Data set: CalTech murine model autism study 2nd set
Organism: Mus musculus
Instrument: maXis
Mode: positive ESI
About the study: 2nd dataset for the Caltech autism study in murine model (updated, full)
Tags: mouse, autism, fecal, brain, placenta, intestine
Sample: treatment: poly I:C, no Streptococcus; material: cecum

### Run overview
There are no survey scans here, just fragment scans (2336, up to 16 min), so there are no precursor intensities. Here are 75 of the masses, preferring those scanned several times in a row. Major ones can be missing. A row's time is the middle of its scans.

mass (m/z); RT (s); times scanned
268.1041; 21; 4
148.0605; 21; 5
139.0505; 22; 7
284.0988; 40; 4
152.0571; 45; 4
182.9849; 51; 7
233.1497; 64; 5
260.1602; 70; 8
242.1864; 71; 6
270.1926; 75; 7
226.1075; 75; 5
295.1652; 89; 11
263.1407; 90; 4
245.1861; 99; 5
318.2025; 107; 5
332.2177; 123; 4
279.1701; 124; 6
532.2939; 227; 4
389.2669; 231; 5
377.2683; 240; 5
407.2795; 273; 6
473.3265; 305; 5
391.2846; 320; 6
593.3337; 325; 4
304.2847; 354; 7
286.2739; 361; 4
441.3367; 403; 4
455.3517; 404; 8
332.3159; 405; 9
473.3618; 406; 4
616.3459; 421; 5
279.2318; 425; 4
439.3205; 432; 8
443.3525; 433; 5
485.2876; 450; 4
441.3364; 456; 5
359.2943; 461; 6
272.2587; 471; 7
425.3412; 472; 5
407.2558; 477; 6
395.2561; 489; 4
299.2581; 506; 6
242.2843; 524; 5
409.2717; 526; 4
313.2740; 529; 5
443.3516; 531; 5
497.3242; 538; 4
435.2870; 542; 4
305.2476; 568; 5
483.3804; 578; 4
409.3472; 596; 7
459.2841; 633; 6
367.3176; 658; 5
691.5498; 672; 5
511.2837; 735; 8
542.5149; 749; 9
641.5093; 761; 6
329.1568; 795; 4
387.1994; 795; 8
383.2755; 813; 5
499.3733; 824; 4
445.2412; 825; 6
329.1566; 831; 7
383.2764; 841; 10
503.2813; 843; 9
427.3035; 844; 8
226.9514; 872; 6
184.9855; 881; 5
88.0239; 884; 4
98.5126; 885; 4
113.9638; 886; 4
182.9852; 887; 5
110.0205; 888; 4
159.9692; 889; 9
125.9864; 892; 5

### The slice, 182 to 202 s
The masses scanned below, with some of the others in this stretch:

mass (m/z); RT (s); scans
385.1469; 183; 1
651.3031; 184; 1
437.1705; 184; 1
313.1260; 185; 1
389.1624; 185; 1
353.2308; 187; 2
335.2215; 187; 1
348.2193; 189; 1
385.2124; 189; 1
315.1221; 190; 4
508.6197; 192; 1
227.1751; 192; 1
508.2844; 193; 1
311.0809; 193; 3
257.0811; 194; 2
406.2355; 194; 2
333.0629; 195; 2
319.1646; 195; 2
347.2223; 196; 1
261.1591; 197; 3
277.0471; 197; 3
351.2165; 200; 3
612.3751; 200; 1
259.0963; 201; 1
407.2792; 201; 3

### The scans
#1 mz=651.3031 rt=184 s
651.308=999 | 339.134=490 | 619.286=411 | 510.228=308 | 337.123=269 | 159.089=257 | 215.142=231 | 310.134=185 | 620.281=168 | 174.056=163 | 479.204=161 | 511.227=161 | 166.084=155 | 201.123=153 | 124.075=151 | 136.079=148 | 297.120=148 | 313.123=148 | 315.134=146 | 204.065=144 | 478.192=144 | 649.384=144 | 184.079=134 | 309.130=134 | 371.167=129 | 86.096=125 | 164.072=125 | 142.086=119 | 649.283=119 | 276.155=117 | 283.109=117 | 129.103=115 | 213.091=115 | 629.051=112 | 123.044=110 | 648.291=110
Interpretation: By mass alone: 123.044 C7H7O2+, 86.096 C5H12N+. Often a marker: 86.096 (leucine or isoleucine immonium); isomers are possible.

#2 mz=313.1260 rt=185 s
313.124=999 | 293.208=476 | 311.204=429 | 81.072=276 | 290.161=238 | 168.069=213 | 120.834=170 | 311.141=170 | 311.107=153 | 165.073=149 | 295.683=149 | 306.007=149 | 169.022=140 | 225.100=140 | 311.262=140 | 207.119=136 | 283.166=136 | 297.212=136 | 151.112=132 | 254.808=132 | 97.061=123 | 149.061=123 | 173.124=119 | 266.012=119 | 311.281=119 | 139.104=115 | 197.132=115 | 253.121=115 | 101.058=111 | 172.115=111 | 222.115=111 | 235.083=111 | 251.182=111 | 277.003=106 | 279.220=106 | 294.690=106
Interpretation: By mass alone: 151.112 C10H15O+.

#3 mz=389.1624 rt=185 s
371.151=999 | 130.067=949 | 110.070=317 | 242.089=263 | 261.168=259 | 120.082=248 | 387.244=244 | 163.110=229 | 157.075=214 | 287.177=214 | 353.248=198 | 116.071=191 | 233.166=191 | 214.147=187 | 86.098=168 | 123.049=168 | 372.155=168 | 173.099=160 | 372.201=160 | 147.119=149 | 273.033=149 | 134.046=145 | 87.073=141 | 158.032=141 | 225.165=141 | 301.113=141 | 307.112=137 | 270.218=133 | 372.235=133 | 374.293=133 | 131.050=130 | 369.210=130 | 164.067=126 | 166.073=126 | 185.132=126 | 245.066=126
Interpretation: By mass alone: 134.046 C5H4N5+, 116.071 C5H10NO2+.

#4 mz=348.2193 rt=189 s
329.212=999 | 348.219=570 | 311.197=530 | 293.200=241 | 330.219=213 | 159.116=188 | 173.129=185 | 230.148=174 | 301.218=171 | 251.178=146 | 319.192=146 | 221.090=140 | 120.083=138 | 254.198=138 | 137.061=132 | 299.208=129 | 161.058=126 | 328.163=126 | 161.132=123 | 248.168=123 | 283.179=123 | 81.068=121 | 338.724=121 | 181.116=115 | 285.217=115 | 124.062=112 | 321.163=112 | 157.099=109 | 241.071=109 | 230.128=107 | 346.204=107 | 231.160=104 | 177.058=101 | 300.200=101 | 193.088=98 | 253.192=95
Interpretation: By mass alone: 161.132 C12H17+, 159.116 C12H15+.

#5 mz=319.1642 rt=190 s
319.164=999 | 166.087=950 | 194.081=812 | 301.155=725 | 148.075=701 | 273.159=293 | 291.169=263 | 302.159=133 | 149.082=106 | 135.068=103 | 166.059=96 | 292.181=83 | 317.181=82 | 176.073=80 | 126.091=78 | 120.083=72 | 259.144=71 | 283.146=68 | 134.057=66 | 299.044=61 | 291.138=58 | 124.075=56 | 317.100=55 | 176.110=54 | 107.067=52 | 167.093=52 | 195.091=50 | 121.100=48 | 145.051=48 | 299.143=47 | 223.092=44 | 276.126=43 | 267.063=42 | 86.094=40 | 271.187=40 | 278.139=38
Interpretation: Ion C17H23N2O4+, likely [M+H]+ of C17H22N2O4; structure open. Estimated probability 0.93.
Peak assignments:
m/z 124.075 C7H10NO+ (C10H13NO3 lost)
m/z 126.091 C7H12NO+ (C10H11NO3 lost)
m/z 135.068 C8H9NO+•
m/z 148.075 C9H10NO+ (C8H13NO3 lost)
m/z 149.082 C6H13O4+ (C11H10N2 lost)
m/z 166.087 C9H12NO2+ (C8H11NO2 lost)
m/z 194.081 C10H12NO3+ (C7H11NO lost)
m/z 259.144 C15H19N2O2+ (C2H4O2 lost)
m/z 273.159 C16H21N2O2+ (CH2O2 lost)
m/z 278.139 C15H20NO4+ (C2H3N lost)
m/z 301.155 C17H21N2O3+ (H2O lost)
m/z 319.164 C17H23N2O4+ (precursor)

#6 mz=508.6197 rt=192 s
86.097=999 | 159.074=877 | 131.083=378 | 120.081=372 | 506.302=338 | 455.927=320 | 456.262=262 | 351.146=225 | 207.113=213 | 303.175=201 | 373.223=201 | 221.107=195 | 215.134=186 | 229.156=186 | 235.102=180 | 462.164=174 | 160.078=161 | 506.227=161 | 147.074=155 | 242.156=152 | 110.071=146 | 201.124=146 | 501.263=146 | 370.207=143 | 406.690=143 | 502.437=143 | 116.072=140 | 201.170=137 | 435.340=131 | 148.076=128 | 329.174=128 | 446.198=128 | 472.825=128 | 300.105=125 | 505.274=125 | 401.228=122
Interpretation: By mass alone: 120.081 C8H10N+, 110.071 C5H8N3+, 86.097 C5H12N+. Often a marker: 120.081 (phenylalanine immonium), 86.097 (leucine or isoleucine immonium); isomers are possible.

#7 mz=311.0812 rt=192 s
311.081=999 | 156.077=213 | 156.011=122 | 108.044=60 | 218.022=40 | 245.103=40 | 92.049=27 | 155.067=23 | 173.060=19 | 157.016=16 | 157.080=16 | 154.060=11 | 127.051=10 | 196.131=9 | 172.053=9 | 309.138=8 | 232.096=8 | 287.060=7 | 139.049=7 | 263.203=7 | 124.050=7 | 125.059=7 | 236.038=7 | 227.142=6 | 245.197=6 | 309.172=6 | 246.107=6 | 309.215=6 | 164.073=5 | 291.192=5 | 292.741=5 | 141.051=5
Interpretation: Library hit: Sulfadimethoxine; C12H14N4O4S; [M+H]+; COc1cc(NS(=O)(=O)c2ccc(N)cc2)nc(OC)n1. Ambiguous: Sulfadoxine (COc1ncnc(NS(=O)(=O)c2ccc(N)cc2)c1OC) fits too.
Peak assignments:
m/z 92.049 C6H6N+
m/z 108.044 C6H6NO+
m/z 127.051 C5H7N2O2+ (C7H8N2O2S lost)
m/z 154.060 C6H8N3O2+ (C6H7NO2S lost)
m/z 156.011 C6H6NO2S+ (C6H9N3O2 lost)
m/z 156.077 C6H10N3O2+ (C6H5NO2S lost)
m/z 218.022 C6H8N3O4S+ (C6H7N lost)
m/z 236.038 C11H10NO3S+ (CH5N3O lost)
m/z 245.103 C12H13N4O2+ (H2O2S lost)
m/z 311.081 C12H15N4O4S+ (precursor)

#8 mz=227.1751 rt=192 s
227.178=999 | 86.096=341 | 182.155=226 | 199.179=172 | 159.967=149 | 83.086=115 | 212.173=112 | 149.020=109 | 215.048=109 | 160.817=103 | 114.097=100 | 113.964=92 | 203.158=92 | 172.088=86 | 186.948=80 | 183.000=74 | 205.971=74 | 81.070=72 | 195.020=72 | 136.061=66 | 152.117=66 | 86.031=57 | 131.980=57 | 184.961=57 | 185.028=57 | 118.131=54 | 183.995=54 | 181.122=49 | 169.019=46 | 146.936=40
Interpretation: Losses from the precursor: CH3NO to 182.155. By mass alone: 86.096 C5H12N+, 83.086 C6H11+, 81.070 C6H9+. Often a marker: 86.096 (leucine or isoleucine immonium); isomers are possible.

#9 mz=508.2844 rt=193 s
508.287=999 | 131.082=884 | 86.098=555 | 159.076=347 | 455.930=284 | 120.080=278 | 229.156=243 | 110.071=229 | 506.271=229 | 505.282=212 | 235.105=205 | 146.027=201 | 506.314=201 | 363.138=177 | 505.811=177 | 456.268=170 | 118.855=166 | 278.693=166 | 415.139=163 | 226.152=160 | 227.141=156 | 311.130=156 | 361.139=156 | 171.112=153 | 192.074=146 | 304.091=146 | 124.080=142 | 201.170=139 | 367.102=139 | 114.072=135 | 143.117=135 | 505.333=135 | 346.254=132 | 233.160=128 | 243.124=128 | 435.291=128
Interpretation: By mass alone: 159.076 C6H11N2O3+, 120.080 C8H10N+. Often a marker: 120.080 (phenylalanine immonium); isomers are possible.

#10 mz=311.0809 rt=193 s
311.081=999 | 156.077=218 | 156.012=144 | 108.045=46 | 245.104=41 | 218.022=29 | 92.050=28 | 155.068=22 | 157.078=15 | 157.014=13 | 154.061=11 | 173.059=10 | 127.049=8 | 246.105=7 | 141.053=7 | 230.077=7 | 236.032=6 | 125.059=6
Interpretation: Sulfadimethoxine, C12H14N4O4S, [M+H]+, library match (level 2). SMILES COc1cc(NS(=O)(=O)c2ccc(N)cc2)nc(OC)n1 The isomer Sulfadoxine (COc1ncnc(NS(=O)(=O)c2ccc(N)cc2)c1OC) fits about as well.
Peak assignments:
m/z 92.050 C6H6N+
m/z 108.045 C6H6NO+
m/z 154.061 C6H8N3O2+ (C6H7NO2S lost)
m/z 155.068 C6H9N3O2+•
m/z 156.012 C6H6NO2S+ (C6H9N3O2 lost)
m/z 156.077 C6H10N3O2+ (C6H5NO2S lost)
m/z 245.104 C12H13N4O2+ (H2O2S lost)
m/z 311.081 C12H15N4O4S+ (precursor)

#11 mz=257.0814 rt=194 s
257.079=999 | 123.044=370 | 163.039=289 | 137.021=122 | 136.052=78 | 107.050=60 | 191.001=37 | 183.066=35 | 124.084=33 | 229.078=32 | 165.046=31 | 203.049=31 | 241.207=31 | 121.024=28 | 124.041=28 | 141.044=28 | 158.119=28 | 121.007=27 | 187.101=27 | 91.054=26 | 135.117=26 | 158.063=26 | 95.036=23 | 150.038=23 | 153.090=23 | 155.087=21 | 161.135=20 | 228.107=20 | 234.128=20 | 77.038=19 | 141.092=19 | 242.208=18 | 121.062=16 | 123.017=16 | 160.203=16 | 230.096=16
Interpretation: Tentatively Dihydrodaidzein, O=C1c2ccc(O)cc2OCC1c1ccc(O)cc1 or a related isomer (C15H12O4, [M+H]+). Estimated probability 0.58.
Ranked candidates for C15H12O4 [M+H]+:
Dihydrodaidzein, O=C1c2ccc(O)cc2OCC1c1ccc(O)cc1 (0.42)
Demethyl medicarpin, Oc1ccc2c(c1)OC1c3ccc(O)cc3OCC21 (0.04)
something else (0.54)
Peak assignments:
m/z 77.038 C6H5+ (C9H8O4 lost)
m/z 91.054 C7H7+ (C8H6O4 lost)
m/z 107.050 C7H7O+ (C8H6O3 lost)
m/z 123.044 C7H7O2+ (C8H6O2 lost)
m/z 136.052 C8H8O2+•
m/z 163.039 C9H7O3+ (C6H6O lost)
m/z 257.079 C15H13O4+ (precursor)

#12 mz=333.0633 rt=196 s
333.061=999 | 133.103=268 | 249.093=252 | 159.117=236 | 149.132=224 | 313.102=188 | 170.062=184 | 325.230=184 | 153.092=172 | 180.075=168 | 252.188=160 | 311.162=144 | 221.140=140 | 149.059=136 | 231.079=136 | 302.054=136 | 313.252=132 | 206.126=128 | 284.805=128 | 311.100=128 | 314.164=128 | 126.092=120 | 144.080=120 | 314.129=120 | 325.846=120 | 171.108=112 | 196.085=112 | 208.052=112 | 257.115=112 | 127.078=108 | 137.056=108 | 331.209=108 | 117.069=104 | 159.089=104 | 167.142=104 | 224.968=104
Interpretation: Comes out with scan 7, and the two masses fit one molecule, C12H14N4O4S, as [M+H]+ there and [M+Na]+ here. The ion is then C12H14N4NaO4S+.

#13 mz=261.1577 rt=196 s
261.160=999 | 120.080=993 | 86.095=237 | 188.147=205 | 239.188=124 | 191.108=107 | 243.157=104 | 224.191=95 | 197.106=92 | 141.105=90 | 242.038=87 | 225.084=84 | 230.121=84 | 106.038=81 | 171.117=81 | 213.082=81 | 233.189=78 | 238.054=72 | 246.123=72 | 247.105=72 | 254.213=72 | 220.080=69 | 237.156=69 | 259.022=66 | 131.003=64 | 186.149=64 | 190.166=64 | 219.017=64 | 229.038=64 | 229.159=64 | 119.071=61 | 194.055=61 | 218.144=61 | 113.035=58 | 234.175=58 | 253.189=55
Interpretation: By mass alone: 171.117 C13H15+, 120.080 C8H10N+, 113.035 C4H5N2O2+. Often a marker: 120.080 (phenylalanine immonium); isomers are possible.

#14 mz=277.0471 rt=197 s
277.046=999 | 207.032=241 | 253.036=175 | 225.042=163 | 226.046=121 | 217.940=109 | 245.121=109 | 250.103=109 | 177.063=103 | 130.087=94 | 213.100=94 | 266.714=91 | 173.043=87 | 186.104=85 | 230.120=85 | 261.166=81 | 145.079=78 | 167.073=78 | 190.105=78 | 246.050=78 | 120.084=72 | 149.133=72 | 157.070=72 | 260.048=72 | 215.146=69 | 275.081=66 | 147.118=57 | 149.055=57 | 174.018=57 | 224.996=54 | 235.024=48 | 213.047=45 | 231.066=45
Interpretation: The ion is C15H10NaO4+. This ion alone may not settle the call.

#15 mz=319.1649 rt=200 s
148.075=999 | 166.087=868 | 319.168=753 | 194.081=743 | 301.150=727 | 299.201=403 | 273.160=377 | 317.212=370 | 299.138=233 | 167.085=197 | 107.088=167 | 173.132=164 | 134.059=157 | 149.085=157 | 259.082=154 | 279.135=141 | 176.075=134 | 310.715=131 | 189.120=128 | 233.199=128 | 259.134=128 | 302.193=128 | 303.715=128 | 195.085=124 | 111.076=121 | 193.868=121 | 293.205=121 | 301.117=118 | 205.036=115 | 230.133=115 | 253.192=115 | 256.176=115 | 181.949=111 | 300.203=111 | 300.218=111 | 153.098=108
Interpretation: Losses from the precursor: CH2O2 to 273.160. By mass alone: 173.132 C13H17+.

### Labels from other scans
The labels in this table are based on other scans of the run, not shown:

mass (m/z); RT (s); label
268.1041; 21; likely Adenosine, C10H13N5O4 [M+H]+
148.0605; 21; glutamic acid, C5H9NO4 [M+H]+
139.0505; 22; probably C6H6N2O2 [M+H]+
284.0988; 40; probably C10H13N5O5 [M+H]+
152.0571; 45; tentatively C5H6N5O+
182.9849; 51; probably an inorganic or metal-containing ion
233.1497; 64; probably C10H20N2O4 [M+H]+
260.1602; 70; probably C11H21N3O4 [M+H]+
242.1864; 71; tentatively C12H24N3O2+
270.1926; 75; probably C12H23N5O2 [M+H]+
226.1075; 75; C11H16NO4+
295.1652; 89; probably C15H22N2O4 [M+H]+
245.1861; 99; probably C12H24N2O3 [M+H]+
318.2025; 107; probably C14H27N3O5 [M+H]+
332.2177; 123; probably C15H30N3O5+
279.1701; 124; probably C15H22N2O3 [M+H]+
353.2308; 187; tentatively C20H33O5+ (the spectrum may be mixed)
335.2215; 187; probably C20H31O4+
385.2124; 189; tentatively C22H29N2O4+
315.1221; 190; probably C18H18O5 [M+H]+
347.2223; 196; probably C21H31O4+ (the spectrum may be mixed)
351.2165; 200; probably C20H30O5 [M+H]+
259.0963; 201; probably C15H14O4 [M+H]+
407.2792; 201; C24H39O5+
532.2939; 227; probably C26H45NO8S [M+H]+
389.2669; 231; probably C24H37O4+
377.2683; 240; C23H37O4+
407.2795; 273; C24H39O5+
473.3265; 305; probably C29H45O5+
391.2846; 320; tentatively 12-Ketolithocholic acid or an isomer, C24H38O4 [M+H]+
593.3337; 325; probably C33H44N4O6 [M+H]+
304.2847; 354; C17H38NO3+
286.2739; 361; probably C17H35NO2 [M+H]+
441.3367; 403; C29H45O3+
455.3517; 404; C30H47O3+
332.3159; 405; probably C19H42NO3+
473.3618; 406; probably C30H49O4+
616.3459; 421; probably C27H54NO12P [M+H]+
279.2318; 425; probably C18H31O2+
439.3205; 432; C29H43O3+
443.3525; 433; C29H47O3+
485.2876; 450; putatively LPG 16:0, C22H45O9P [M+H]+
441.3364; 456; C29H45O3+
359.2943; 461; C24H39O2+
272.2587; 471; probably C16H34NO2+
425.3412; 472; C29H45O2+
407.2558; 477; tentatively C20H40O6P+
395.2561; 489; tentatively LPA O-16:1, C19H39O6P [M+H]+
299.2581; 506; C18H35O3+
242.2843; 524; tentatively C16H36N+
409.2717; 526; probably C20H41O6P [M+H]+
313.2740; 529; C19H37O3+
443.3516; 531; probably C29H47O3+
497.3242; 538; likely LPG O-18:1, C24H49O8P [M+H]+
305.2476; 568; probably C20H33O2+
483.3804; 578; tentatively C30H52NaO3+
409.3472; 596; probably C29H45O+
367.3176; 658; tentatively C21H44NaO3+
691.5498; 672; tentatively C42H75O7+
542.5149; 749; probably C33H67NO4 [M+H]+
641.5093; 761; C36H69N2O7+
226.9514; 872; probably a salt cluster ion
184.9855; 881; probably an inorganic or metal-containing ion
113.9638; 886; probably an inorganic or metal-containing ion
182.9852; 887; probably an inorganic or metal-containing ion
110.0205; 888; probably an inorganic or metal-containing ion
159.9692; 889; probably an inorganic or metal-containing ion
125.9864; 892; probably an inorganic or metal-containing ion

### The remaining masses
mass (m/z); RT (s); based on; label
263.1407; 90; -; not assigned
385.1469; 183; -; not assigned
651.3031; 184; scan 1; not assigned
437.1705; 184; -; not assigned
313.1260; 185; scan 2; not assigned
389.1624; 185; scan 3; not assigned
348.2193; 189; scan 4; not assigned
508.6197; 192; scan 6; not assigned
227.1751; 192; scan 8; not assigned
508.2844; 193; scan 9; not assigned
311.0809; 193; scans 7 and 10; putatively Sulfadimethoxine or an isomer, C12H14N4O4S [M+H]+, often an added standard
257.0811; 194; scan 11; tentatively Dihydrodaidzein or an isomer, C15H12O4 [M+H]+
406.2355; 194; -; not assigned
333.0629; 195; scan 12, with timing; probably [M+Na]+ of the molecule that gives 311.0809 (putatively Sulfadimethoxine or an isomer), often an added standard
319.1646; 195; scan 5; probably C17H22N2O4 [M+H]+
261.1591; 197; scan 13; not assigned
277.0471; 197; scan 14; probably C15H10NaO4+
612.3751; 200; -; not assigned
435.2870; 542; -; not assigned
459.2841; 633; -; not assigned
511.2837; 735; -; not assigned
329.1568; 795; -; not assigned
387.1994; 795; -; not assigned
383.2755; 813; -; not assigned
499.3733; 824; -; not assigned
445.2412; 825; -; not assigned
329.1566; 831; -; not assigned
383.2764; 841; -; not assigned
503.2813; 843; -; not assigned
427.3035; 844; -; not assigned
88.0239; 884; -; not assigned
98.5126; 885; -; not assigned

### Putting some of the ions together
- At 193 s, 2 masses probably come from one molecule, putatively Sulfadimethoxine or an isomer (C12H14N4O4S), often an added standard: 311.0809 [M+H]+ and 333.0629 [M+Na]+.